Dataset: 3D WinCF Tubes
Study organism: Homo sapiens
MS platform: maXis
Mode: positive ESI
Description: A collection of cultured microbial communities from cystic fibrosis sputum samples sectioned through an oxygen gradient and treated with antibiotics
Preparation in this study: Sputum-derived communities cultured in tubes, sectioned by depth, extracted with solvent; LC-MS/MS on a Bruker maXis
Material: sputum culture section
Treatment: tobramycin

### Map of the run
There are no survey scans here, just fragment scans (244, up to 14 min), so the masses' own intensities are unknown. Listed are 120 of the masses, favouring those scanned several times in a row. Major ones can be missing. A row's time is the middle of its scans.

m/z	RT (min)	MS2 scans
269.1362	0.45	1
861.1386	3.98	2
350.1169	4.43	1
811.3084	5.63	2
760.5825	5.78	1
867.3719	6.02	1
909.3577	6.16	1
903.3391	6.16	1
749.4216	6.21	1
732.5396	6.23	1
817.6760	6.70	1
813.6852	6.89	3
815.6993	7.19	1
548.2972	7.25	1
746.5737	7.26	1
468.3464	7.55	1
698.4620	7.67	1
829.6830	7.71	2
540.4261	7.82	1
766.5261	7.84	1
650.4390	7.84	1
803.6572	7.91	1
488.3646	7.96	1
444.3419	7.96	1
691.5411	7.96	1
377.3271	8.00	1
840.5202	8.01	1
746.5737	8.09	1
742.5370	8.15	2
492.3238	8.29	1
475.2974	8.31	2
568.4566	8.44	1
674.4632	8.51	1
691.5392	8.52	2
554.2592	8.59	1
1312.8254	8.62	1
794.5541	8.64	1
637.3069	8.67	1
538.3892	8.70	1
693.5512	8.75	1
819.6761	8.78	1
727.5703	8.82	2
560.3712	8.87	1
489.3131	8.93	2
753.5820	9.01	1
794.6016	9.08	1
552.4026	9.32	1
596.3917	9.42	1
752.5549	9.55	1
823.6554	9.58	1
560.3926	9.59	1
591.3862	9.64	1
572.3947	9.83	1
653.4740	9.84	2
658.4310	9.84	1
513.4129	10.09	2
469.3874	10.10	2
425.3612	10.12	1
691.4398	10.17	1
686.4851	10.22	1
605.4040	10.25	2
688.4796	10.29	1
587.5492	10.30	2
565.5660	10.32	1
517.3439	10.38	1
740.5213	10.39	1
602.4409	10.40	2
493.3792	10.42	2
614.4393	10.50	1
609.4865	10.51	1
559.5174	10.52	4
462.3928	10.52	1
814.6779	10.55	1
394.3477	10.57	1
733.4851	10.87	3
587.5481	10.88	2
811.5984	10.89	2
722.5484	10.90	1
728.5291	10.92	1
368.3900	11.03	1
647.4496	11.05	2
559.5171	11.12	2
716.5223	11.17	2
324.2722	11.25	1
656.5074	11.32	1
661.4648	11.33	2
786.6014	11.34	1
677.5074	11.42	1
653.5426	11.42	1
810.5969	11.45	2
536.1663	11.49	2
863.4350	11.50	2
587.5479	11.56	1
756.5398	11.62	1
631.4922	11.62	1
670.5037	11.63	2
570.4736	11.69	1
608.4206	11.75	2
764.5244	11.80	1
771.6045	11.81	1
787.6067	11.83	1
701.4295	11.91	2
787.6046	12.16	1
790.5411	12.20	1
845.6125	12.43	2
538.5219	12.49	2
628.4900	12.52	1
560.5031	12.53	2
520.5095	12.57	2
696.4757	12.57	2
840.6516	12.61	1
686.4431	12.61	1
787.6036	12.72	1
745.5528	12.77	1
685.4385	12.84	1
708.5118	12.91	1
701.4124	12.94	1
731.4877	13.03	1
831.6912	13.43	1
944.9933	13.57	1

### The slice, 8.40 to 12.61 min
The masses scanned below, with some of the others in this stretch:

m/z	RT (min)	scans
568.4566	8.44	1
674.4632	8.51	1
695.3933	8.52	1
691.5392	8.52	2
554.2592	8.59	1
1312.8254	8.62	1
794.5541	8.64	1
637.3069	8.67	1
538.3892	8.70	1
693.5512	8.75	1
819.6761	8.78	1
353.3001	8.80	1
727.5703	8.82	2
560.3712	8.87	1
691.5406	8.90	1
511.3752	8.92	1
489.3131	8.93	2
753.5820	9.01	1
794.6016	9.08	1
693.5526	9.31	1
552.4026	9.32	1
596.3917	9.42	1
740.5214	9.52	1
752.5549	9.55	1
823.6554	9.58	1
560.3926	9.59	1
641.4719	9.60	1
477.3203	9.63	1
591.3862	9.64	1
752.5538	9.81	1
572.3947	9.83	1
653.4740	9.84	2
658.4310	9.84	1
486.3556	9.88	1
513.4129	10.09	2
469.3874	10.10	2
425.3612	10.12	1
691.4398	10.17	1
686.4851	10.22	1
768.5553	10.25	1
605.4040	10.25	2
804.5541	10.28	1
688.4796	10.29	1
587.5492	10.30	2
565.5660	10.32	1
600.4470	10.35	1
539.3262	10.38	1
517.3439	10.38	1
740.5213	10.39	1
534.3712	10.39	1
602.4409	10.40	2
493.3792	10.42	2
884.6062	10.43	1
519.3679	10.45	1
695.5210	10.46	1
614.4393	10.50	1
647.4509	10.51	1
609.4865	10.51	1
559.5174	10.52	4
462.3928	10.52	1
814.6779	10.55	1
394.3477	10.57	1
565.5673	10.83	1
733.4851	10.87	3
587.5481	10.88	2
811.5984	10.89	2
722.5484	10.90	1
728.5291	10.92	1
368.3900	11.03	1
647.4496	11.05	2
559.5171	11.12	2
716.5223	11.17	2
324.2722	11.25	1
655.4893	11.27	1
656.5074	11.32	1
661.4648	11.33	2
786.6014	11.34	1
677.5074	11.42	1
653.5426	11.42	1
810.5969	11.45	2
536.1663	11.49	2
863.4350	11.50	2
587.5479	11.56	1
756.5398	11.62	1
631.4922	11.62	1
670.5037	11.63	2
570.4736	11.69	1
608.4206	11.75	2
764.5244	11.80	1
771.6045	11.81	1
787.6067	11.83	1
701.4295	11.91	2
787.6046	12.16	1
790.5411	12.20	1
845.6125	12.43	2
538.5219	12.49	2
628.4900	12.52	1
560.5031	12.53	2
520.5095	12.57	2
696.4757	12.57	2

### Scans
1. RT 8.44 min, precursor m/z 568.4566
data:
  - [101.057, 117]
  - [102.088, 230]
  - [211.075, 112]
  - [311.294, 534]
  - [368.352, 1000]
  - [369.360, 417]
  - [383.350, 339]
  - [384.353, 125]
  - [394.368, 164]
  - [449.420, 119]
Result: Best ion formula, uncertain: C33H62NO6+.
Peak formulas, by exact mass:
  m/z 211.075 C14H11O2+
  m/z 311.294 C20H39O2+
  m/z 368.352 C23H46NO2+
  m/z 383.350 C24H47O3+
  m/z 394.368 C25H48NO2+

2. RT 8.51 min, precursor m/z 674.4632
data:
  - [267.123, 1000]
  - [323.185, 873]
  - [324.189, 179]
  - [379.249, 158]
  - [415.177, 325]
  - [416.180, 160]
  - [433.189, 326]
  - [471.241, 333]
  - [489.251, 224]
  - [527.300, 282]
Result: [M+NH4]+ of C39H60O8, probably CC(C)(C)c1cc(CCC(=O)OCC(CO)(CO)COC(=O)CCc2cc(C(C)(C)C)c(O)c(C(C)(C)C)c2)cc(C(C)(C)C)c1O.
Candidates for C39H60O8 [M+NH4]+, with the chance of each:
  CC(C)(C)c1cc(CCC(=O)OCC(CO)(CO)COC(=O)CCc2cc(C(C)(C)C)c(O)c(C(C)(C)C)c2)cc(C(C)(C)C)c1O: 0.78
  not listed: 0.22
Peak formulas, by exact mass:
  m/z 267.123 C14H19O5+
  m/z 323.185 C18H27O5+
  m/z 489.251 C27H37O8+

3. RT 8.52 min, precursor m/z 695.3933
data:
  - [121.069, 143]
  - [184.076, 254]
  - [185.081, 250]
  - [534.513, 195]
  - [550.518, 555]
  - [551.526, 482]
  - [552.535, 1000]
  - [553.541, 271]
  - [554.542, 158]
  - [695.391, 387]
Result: Appears at about the same time as scan 2, and the two masses fit one molecule, C39H60O8, as [M+NH4]+ there and [M+K]+ here. The ion is then C39H60KO8+.

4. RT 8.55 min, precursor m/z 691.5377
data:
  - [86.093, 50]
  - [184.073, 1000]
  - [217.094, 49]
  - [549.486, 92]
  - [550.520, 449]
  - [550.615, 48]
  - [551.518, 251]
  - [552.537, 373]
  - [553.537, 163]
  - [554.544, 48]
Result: Best ion formula, uncertain: C37H76N2O7P+.
Peak formulas, by exact mass:
  m/z 217.094 C5H18N2O5P+
  m/z 550.520 C35H68NO3+

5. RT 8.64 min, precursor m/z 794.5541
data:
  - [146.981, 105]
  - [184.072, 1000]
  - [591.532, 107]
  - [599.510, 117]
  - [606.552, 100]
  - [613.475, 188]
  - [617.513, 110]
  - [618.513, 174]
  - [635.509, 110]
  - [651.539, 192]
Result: Formula: undetermined. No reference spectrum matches.

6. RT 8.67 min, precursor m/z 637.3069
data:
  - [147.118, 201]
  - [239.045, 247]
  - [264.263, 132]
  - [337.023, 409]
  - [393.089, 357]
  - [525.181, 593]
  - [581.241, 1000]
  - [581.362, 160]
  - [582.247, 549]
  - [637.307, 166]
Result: Losses from the precursor: C4H8 to 581.241. Formula: undetermined. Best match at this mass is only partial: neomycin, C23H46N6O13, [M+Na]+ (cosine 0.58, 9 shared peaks).

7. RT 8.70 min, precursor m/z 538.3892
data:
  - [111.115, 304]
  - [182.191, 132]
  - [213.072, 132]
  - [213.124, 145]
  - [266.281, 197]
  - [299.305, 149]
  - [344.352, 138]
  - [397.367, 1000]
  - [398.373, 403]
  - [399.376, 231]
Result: LPE 22:0, C27H56NO7P, [M+H]+; lysophosphatidylethanolamine by its class-specific fragments.
Peak formulas, by exact mass:
  m/z 182.191 C12H24N+
  m/z 213.124 C8H22O4P+
  m/z 344.352 C21H46NO2+
  m/z 397.367 C25H49O3+

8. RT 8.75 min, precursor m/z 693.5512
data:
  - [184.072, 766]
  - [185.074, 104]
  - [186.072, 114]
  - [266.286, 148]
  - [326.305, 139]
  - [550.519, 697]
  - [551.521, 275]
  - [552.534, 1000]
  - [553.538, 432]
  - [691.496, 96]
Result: The ion is C37H78N2O7P+. Likely class: Organic phosphoric acids and derivatives. A better scan would help confirm this.
Peak formulas, by exact mass:
  m/z 266.286 C18H36N+
  m/z 326.305 C20H40NO2+
  m/z 550.519 C35H68NO3+
  m/z 552.534 C35H70NO3+

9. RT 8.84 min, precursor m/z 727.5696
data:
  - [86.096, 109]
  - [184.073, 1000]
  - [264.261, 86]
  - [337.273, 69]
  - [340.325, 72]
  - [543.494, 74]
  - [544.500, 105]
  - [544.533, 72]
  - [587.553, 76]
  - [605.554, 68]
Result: A weak lead: SM 36:3;O2, C41H79N2O6P, [M+H]+.
Peak formulas, by exact mass:
  m/z 86.096 C5H12N+

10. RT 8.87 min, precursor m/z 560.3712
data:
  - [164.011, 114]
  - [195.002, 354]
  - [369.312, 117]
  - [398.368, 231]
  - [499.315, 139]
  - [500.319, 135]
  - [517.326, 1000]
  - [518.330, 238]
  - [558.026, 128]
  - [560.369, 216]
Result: A weak lead: LPE 22:0, C27H56NO7P, [M+Na]+.
Peak formulas, by exact mass:
  m/z 195.002 C3H9NaO6P+
  m/z 499.315 C25H49NaO6P+
  m/z 517.326 C25H51NaO7P+
  m/z 560.369 C27H56NNaO7P+ (precursor)

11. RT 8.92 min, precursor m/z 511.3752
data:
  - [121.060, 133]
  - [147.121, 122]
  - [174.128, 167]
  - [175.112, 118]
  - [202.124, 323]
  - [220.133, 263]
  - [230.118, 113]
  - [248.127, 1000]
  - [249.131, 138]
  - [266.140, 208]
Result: Low-mass fragments fit 174.128 C12H16N+. Formula: undetermined. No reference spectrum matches.

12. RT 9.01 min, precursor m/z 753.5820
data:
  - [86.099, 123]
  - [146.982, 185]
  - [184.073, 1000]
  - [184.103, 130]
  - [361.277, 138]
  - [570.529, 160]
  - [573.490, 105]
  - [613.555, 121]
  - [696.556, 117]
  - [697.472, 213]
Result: Best ion formula, uncertain: C41H83N2NaO6P+. This ion alone may not settle the call.
Peak formulas, by exact mass:
  m/z 146.982 C2H5NaO4P+

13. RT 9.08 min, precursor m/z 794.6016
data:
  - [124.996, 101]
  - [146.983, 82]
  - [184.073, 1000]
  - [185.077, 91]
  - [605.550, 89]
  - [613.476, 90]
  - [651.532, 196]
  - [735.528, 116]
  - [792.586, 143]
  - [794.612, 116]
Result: Likely the lipid PC O-38:5 (C46H84NO7P, [M+H]+).
Peak formulas, by exact mass:
  m/z 146.983 C4H4O4P+
  m/z 605.550 C39H73O4+
  m/z 735.528 C43H76O7P+
  m/z 794.612 C46H85NO7P+ (precursor)

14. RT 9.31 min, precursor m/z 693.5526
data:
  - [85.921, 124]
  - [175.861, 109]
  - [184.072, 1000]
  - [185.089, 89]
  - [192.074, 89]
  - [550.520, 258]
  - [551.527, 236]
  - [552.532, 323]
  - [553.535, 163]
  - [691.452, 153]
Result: Best ion formula, uncertain: C37H78N2O7P+.
Peak formulas, by exact mass:
  m/z 550.520 C35H68NO3+
  m/z 552.532 C35H70NO3+

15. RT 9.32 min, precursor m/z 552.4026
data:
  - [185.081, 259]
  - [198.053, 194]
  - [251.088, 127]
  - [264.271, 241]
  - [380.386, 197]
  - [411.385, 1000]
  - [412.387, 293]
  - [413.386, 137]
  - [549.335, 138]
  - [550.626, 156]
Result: Best ion formula, uncertain: C28H59NO7P+. Likely class: Glycerophospholipids.
Peak formulas, by exact mass:
  m/z 185.081 C9H13O4+
  m/z 380.386 C25H50NO+
  m/z 411.385 C26H51O3+

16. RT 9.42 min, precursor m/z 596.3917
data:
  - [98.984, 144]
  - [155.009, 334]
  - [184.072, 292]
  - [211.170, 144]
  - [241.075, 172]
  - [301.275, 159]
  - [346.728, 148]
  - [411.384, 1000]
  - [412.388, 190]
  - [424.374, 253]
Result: Likely the lipid LPS 23:0 (C29H58NO9P, [M+H]+). A better scan would help confirm this.
Peak formulas, by exact mass:
  m/z 98.984 H4O4P+
  m/z 155.009 C3H8O5P+
  m/z 211.170 C13H23O2+
  m/z 411.384 C26H51O3+
  m/z 424.374 C26H50NO3+

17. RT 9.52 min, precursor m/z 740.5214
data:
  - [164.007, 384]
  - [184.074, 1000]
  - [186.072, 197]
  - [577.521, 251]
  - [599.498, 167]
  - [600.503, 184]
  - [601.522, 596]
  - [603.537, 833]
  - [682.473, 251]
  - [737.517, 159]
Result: Best ion formula, uncertain: C41H75NO8P+. Likely class: Glycerophospholipids.
Peak formulas, by exact mass:
  m/z 599.498 C39H67O4+
  m/z 601.522 C39H69O4+
  m/z 603.537 C39H71O4+
  m/z 682.473 C38H69NO7P+

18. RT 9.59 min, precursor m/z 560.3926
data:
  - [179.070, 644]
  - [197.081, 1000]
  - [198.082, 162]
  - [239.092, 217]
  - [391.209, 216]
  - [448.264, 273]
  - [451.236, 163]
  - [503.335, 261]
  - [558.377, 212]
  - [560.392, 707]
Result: Best ion formula, uncertain: C31H55NNaO6+. A better scan would help confirm this.
Peak formulas, by exact mass:
  m/z 179.070 C10H11O3+
  m/z 197.081 C10H13O4+
  m/z 239.092 C12H15O5+
  m/z 391.209 C20H32NaO6+
  m/z 448.264 C23H39NNaO6+
  m/z 560.392 C31H55NNaO6+ (precursor)

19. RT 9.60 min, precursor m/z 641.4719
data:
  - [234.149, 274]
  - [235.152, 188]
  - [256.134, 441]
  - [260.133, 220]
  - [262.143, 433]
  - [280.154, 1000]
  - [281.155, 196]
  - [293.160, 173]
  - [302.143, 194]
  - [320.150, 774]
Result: Formula: undetermined. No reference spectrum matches.

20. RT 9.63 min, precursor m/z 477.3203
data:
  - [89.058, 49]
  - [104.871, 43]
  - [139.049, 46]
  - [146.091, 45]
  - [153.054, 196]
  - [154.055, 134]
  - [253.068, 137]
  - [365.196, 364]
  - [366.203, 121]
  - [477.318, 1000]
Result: Best ion formula, uncertain: C28H45O6+.
Candidates for C28H44O6 [M+H]+, with the chance of each:
  CCCCC(CC)COC(=O)C(=Cc1ccc(O)c(OCC)c1)C(=O)OCC(CC)CCCC: 0.15
  CCCCC(CC)COC(=O)C(=Cc1ccc(OC)c(OC)c1)C(=O)OCC(CC)CCCC: 0.06
  not listed: 0.79
Peak formulas, by exact mass:
  m/z 153.054 C8H9O3+
  m/z 253.068 C12H13O6+
  m/z 365.196 C20H29O6+
  m/z 477.318 C28H45O6+ (precursor)

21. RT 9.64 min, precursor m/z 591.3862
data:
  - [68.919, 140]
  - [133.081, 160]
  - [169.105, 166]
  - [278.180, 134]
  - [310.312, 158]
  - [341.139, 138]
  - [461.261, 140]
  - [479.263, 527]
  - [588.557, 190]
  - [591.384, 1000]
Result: Best ion formula, uncertain: C34H55O8+. A better scan would help confirm this.

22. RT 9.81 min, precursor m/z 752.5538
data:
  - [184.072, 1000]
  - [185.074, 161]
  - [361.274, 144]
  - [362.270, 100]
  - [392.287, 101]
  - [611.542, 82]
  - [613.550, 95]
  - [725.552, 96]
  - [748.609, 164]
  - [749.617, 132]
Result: Best ion formula, uncertain: C43H79NO7P+. A better scan would help confirm this.
Peak formulas, by exact mass:
  m/z 361.274 C23H37O3+
  m/z 362.270 C22H36NO3+
  m/z 611.542 C41H71O3+
  m/z 725.552 C42H78O7P+

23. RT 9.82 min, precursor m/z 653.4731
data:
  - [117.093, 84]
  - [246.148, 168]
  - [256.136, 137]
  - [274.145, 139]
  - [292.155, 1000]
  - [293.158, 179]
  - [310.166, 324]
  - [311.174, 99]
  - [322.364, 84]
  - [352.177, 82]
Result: Best ion formula, uncertain: C36H65N2O8+. A better scan would help confirm this.
Peak formulas, by exact mass:
  m/z 246.148 C15H20NO2+
  m/z 256.136 C9H22NO7+
  m/z 292.155 C16H22NO4+
  m/z 311.174 C19H23N2O2+

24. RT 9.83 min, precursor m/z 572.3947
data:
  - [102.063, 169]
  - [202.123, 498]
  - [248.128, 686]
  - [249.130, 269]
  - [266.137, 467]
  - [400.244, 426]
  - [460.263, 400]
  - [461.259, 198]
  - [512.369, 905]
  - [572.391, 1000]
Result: Losses from the precursor: C2H4O2 to 512.369. Formula: undetermined. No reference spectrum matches.

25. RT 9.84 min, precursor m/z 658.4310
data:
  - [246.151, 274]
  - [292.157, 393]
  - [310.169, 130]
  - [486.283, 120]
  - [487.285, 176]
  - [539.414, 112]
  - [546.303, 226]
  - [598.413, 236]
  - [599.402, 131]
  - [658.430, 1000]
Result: Best ion formula, uncertain: C36H61NNaO8+. This ion alone may not settle the call.
Peak formulas, by exact mass:
  m/z 486.283 C26H41NNaO6+
  m/z 546.303 C28H45NNaO8+
  m/z 598.413 C36H56NO6+
  m/z 658.430 C36H61NNaO8+ (precursor)

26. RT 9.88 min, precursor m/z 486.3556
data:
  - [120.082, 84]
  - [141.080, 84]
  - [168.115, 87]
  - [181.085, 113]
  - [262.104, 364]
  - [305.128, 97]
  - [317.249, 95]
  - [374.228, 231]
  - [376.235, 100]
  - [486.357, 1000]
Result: The ion is C28H49NNaO4+. This ion alone may not settle the call.

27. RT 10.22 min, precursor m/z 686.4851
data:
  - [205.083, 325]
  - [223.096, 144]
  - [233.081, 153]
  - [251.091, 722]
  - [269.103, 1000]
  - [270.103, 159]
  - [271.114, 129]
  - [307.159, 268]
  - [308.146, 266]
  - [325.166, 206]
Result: Best ion formula, uncertain: C37H68NO10+. This ion alone may not settle the call.
Peak formulas, by exact mass:
  m/z 223.096 C12H15O4+
  m/z 233.081 C13H13O4+
  m/z 251.091 C13H15O5+
  m/z 269.103 C13H17O6+

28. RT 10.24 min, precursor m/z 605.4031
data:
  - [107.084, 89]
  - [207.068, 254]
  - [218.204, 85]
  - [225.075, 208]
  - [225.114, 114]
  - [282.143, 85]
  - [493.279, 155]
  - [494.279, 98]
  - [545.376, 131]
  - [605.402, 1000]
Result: Best ion formula, uncertain: C33H58NaO8+. A better scan would help confirm this.

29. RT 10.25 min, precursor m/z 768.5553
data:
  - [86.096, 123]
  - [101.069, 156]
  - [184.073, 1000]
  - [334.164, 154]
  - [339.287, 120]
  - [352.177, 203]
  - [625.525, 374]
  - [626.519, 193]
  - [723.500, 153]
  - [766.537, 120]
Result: Best ion formula, uncertain: C43H79NO8P+. Likely class: Glycerophospholipids.
Peak formulas, by exact mass:
  m/z 86.096 C5H12N+
  m/z 339.287 C21H39O3+

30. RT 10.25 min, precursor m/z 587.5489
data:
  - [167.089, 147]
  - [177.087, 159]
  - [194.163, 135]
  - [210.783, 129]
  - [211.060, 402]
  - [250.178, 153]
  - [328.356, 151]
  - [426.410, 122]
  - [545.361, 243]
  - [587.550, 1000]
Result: Best ion formula, uncertain: C36H72N2NaO2+. This ion alone may not settle the call.

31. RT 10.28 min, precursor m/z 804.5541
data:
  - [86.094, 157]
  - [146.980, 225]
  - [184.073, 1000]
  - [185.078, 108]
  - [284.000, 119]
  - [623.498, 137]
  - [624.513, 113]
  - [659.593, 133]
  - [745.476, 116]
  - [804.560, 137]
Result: Likely the lipid PC 38:7 (C46H78NO8P, [M+H]+).
Peak formulas, by exact mass:
  m/z 659.593 C43H79O4+
  m/z 745.476 C43H70O8P+
  m/z 804.560 C46H79NO8P+ (precursor)

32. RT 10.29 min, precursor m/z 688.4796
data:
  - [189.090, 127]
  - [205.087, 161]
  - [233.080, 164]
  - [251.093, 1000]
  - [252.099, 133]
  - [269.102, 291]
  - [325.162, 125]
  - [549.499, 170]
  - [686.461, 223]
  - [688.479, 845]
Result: Formula candidates: C40H66NO8+, score 0.26. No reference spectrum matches.

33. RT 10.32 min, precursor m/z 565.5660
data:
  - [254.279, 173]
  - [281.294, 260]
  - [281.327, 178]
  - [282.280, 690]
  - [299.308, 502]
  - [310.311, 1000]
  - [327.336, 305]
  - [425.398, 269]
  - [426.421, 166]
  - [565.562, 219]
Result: Best ion formula, uncertain: C36H73N2O2+.

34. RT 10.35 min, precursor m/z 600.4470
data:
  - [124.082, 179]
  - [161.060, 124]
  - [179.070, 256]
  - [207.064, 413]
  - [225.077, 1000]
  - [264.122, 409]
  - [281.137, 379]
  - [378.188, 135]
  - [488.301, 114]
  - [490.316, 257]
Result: Best ion formula, uncertain: C33H62NO8+. A better scan would help confirm this.
Peak formulas, by exact mass:
  m/z 161.060 C10H9O2+
  m/z 179.070 C10H11O3+
  m/z 207.064 C11H11O4+
  m/z 264.122 C14H18NO4+
  m/z 281.137 C15H21O5+

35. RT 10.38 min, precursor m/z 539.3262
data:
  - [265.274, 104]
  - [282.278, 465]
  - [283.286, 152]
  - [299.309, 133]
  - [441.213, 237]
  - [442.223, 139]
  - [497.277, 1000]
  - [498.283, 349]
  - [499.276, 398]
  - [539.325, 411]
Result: Best ion formula, uncertain: C31H49NaO4P+. This ion alone may not settle the call.
Peak formulas, by exact mass:
  m/z 441.213 C24H35NaO4P+
  m/z 497.277 C28H43NaO4P+
  m/z 539.325 C31H49NaO4P+ (precursor)

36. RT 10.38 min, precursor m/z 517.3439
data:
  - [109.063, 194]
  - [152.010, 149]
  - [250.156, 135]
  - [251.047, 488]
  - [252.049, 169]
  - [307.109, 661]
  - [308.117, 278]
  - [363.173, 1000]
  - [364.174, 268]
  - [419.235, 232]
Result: Formula: undetermined. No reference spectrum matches.

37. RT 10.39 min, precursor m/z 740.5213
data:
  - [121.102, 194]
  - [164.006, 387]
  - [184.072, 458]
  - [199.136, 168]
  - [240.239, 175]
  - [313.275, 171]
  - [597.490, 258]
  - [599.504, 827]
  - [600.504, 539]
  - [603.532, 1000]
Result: Best ion formula, uncertain: C41H75NO8P+. Likely class: Glycerophospholipids.
Peak formulas, by exact mass:
  m/z 121.102 C9H13+
  m/z 597.490 C39H65O4+
  m/z 599.504 C39H67O4+
  m/z 600.504 C35H71NO4P+
  m/z 603.532 C39H71O4+

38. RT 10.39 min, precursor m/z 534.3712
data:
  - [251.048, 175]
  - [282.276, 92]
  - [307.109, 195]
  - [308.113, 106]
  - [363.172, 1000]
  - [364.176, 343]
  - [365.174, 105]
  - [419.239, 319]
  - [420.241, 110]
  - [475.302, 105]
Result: Best ion formula, uncertain: C31H53NO4P+.
Candidates for C31H49O4P [M+NH4]+, with the chance of each:
  CC(C)OP(=O)(Oc1ccc(C(C)(C)C)cc1C(C)(C)C)Oc1ccc(C(C)(C)C)cc1C(C)(C)C (in silico): 0.09
  CCCOP(=O)(Oc1ccc(C(C)(C)C)cc1C(C)(C)C)Oc1ccc(C(C)(C)C)cc1C(C)(C)C (in silico): 0.07
  not listed: 0.84
Peak formulas, by exact mass:
  m/z 282.276 C18H36NO+
  m/z 307.109 C16H20O4P+
  m/z 363.172 C20H28O4P+

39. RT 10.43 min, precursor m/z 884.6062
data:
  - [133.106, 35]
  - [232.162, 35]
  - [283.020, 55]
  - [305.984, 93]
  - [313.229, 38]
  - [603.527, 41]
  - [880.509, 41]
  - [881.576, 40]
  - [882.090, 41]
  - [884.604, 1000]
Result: The ion is C46H87NNaO13+. This ion alone may not settle the call.

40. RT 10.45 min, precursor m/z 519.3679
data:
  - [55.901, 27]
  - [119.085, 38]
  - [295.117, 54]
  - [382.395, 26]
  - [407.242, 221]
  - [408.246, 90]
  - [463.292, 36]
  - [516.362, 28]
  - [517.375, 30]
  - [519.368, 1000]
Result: Likely formula C29H52O6 ([M+Na]+, ion C29H52NaO6+). A better scan would help confirm this.
Peak formulas, by exact mass:
  m/z 119.085 C9H11+
  m/z 295.117 C13H20NaO6+
  m/z 407.242 C21H36NaO6+
  m/z 519.368 C29H52NaO6+ (precursor)

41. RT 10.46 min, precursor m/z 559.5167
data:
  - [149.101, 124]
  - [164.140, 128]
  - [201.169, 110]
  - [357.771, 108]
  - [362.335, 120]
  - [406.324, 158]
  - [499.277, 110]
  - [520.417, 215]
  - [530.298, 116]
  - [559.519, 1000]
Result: Best ion formula, uncertain: C34H68N2NaO2+. This ion alone may not settle the call.

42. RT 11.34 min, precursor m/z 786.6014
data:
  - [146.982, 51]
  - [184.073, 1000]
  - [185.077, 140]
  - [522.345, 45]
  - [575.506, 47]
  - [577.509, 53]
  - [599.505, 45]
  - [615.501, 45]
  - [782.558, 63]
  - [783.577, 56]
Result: The ion is C44H85NO8P+. Likely class: Glycerophospholipids.
Peak formulas, by exact mass:
  m/z 575.506 C37H67O4+

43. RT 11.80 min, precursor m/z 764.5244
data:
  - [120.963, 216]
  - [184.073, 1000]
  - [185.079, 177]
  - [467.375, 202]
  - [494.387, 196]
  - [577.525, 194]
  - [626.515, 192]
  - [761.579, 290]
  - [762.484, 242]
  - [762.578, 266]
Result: Best ion formula, uncertain: C43H75NO8P+. Likely class: Glycerophospholipids.

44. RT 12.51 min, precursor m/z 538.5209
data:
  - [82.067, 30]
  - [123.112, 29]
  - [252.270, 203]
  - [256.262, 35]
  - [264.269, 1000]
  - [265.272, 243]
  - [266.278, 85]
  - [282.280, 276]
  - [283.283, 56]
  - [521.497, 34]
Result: [M+H]+ of Cer 18:1;O2/16:0, C34H67NO3 (rule-based lipid annotation).
Peak formulas, by exact mass:
  m/z 252.270 C17H34N+
  m/z 264.269 C18H34N+
  m/z 282.280 C18H36NO+

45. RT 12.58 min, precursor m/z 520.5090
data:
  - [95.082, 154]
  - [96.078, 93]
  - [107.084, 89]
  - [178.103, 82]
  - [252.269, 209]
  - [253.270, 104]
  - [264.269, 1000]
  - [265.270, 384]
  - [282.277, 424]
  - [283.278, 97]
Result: Elutes with scan 44, and together they fit one molecule, C34H67NO3, as [M+H]+ there and [M+H-H2O]+ here. Level 3: Cer 18:1;O2/16:0 | C34H67NO3 | [M+H-H2O]+. Double-bond positions are not determined.
Peak formulas, by exact mass:
  m/z 252.269 C17H34N+
  m/z 264.269 C18H34N+
  m/z 282.277 C18H36NO+

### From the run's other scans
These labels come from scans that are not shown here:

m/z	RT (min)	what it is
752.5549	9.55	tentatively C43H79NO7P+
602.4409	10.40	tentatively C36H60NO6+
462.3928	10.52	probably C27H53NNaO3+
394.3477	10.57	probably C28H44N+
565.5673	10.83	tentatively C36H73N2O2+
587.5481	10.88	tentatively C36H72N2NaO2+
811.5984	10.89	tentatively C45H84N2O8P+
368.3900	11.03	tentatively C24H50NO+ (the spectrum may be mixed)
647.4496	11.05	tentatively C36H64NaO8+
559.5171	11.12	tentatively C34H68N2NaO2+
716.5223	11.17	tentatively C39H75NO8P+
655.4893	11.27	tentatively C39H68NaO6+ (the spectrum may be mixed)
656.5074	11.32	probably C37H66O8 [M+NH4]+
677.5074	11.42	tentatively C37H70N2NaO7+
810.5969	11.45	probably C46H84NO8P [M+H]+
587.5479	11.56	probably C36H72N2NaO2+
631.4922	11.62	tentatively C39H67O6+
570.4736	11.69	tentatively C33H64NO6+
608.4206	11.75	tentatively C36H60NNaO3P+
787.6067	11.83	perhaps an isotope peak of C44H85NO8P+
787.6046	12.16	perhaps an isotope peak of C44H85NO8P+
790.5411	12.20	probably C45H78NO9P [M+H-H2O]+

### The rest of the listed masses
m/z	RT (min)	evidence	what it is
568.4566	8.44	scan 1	tentatively C33H62NO6+
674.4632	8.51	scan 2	likely CC(C)(C)c1cc(CCC(=O)OCC(CO)(CO)COC(=O)CCc2cc(C(C)(C)C)c(O)c(C(C)(C)C)c2)cc(C(C)(C)C)c1O, C39H60O8 [M+NH4]+, usually a lab contaminant
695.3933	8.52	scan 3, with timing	probably [M+K]+ of the molecule that gives 674.4632 (C39H60O8), usually a lab contaminant
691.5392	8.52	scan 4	tentatively C37H76N2O7P+
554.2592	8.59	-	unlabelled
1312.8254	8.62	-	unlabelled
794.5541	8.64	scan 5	unlabelled
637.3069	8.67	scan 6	unlabelled
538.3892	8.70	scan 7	LPE 22:0, C27H56NO7P [M+H]+
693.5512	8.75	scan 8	probably C37H78N2O7P+
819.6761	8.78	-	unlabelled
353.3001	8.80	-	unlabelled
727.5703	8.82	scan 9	tentatively SM 36:3;O2, C41H79N2O6P [M+H]+
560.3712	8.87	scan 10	tentatively LPE 22:0, C27H56NO7P [M+Na]+
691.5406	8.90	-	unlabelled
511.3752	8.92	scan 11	unlabelled
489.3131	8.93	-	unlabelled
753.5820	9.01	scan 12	tentatively C41H83N2NaO6P+
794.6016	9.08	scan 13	likely PC O-38:5, C46H84NO7P [M+H]+
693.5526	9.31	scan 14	tentatively C37H78N2O7P+
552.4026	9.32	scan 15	tentatively C28H59NO7P+
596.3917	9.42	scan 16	likely LPS 23:0, C29H58NO9P [M+H]+
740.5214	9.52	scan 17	tentatively C41H75NO8P+
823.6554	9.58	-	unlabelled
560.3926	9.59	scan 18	tentatively C31H55NNaO6+
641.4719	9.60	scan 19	unlabelled
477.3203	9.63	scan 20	tentatively C28H45O6+
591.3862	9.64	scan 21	tentatively C34H55O8+
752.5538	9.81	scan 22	tentatively C43H79NO7P+
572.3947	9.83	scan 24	unlabelled
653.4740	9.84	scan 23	tentatively C36H65N2O8+
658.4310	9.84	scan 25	tentatively C36H61NNaO8+
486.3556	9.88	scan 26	probably C28H49NNaO4+
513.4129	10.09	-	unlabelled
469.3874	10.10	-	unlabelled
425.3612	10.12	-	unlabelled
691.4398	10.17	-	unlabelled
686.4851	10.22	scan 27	tentatively C37H68NO10+
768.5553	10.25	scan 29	tentatively C43H79NO8P+
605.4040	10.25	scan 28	tentatively C33H58NaO8+
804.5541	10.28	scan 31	likely PC 38:7, C46H78NO8P [M+H]+
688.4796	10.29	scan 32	unlabelled
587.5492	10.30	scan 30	tentatively C36H72N2NaO2+
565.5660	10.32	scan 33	tentatively C36H73N2O2+
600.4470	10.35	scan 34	tentatively C33H62NO8+
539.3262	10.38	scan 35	tentatively C31H49NaO4P+
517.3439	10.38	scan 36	unlabelled
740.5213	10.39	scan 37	tentatively C41H75NO8P+
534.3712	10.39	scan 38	tentatively C31H53NO4P+
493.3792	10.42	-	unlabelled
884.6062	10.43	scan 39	probably C46H87NNaO13+
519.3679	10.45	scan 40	probably C29H52O6 [M+Na]+
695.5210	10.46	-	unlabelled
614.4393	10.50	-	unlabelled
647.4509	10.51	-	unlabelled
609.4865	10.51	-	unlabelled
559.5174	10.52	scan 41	tentatively C34H68N2NaO2+
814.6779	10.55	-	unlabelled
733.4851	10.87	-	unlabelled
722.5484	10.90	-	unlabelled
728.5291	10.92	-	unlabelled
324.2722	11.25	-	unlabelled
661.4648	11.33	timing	probably [M+Na]+ of the molecule that gives 656.5074 (C37H66O8)
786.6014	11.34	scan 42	C44H85NO8P+
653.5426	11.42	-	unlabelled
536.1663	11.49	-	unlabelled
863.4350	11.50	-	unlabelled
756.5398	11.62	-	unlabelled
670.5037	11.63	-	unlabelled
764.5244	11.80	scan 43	tentatively C43H75NO8P+
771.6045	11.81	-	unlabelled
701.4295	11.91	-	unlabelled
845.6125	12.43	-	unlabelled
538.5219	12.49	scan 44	Cer 18:1;O2/16:0, C34H67NO3 [M+H]+
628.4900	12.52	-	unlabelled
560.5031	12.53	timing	probably [M+Na]+ of the molecule that gives 538.5219 (Cer 18:1;O2/16:0)
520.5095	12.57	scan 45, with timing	probably [M+H-H2O]+ of the molecule that gives 538.5219 (Cer 18:1;O2/16:0)
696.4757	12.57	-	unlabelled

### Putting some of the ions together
- At 8.51 min, 2 masses probably come from one molecule, likely CC(C)(C)c1cc(CCC(=O)OCC(CO)(CO)COC(=O)CCc2cc(C(C)(C)C)c(O)c(C(C)(C)C)c2)cc(C(C)(C)C)c1O (C39H60O8), usually a lab contaminant: 674.4632 [M+NH4]+ and 695.3933 [M+K]+.
- At 11.32 min, 2 masses probably come from one molecule, C37H66O8: 656.5074 [M+NH4]+ and 661.4648 [M+Na]+.
- At 12.49 min, 3 masses probably come from one molecule, Cer 18:1;O2/16:0 (C34H67NO3): 538.5219 [M+H]+, 560.5031 [M+Na]+ and 520.5095 [M+H-H2O]+.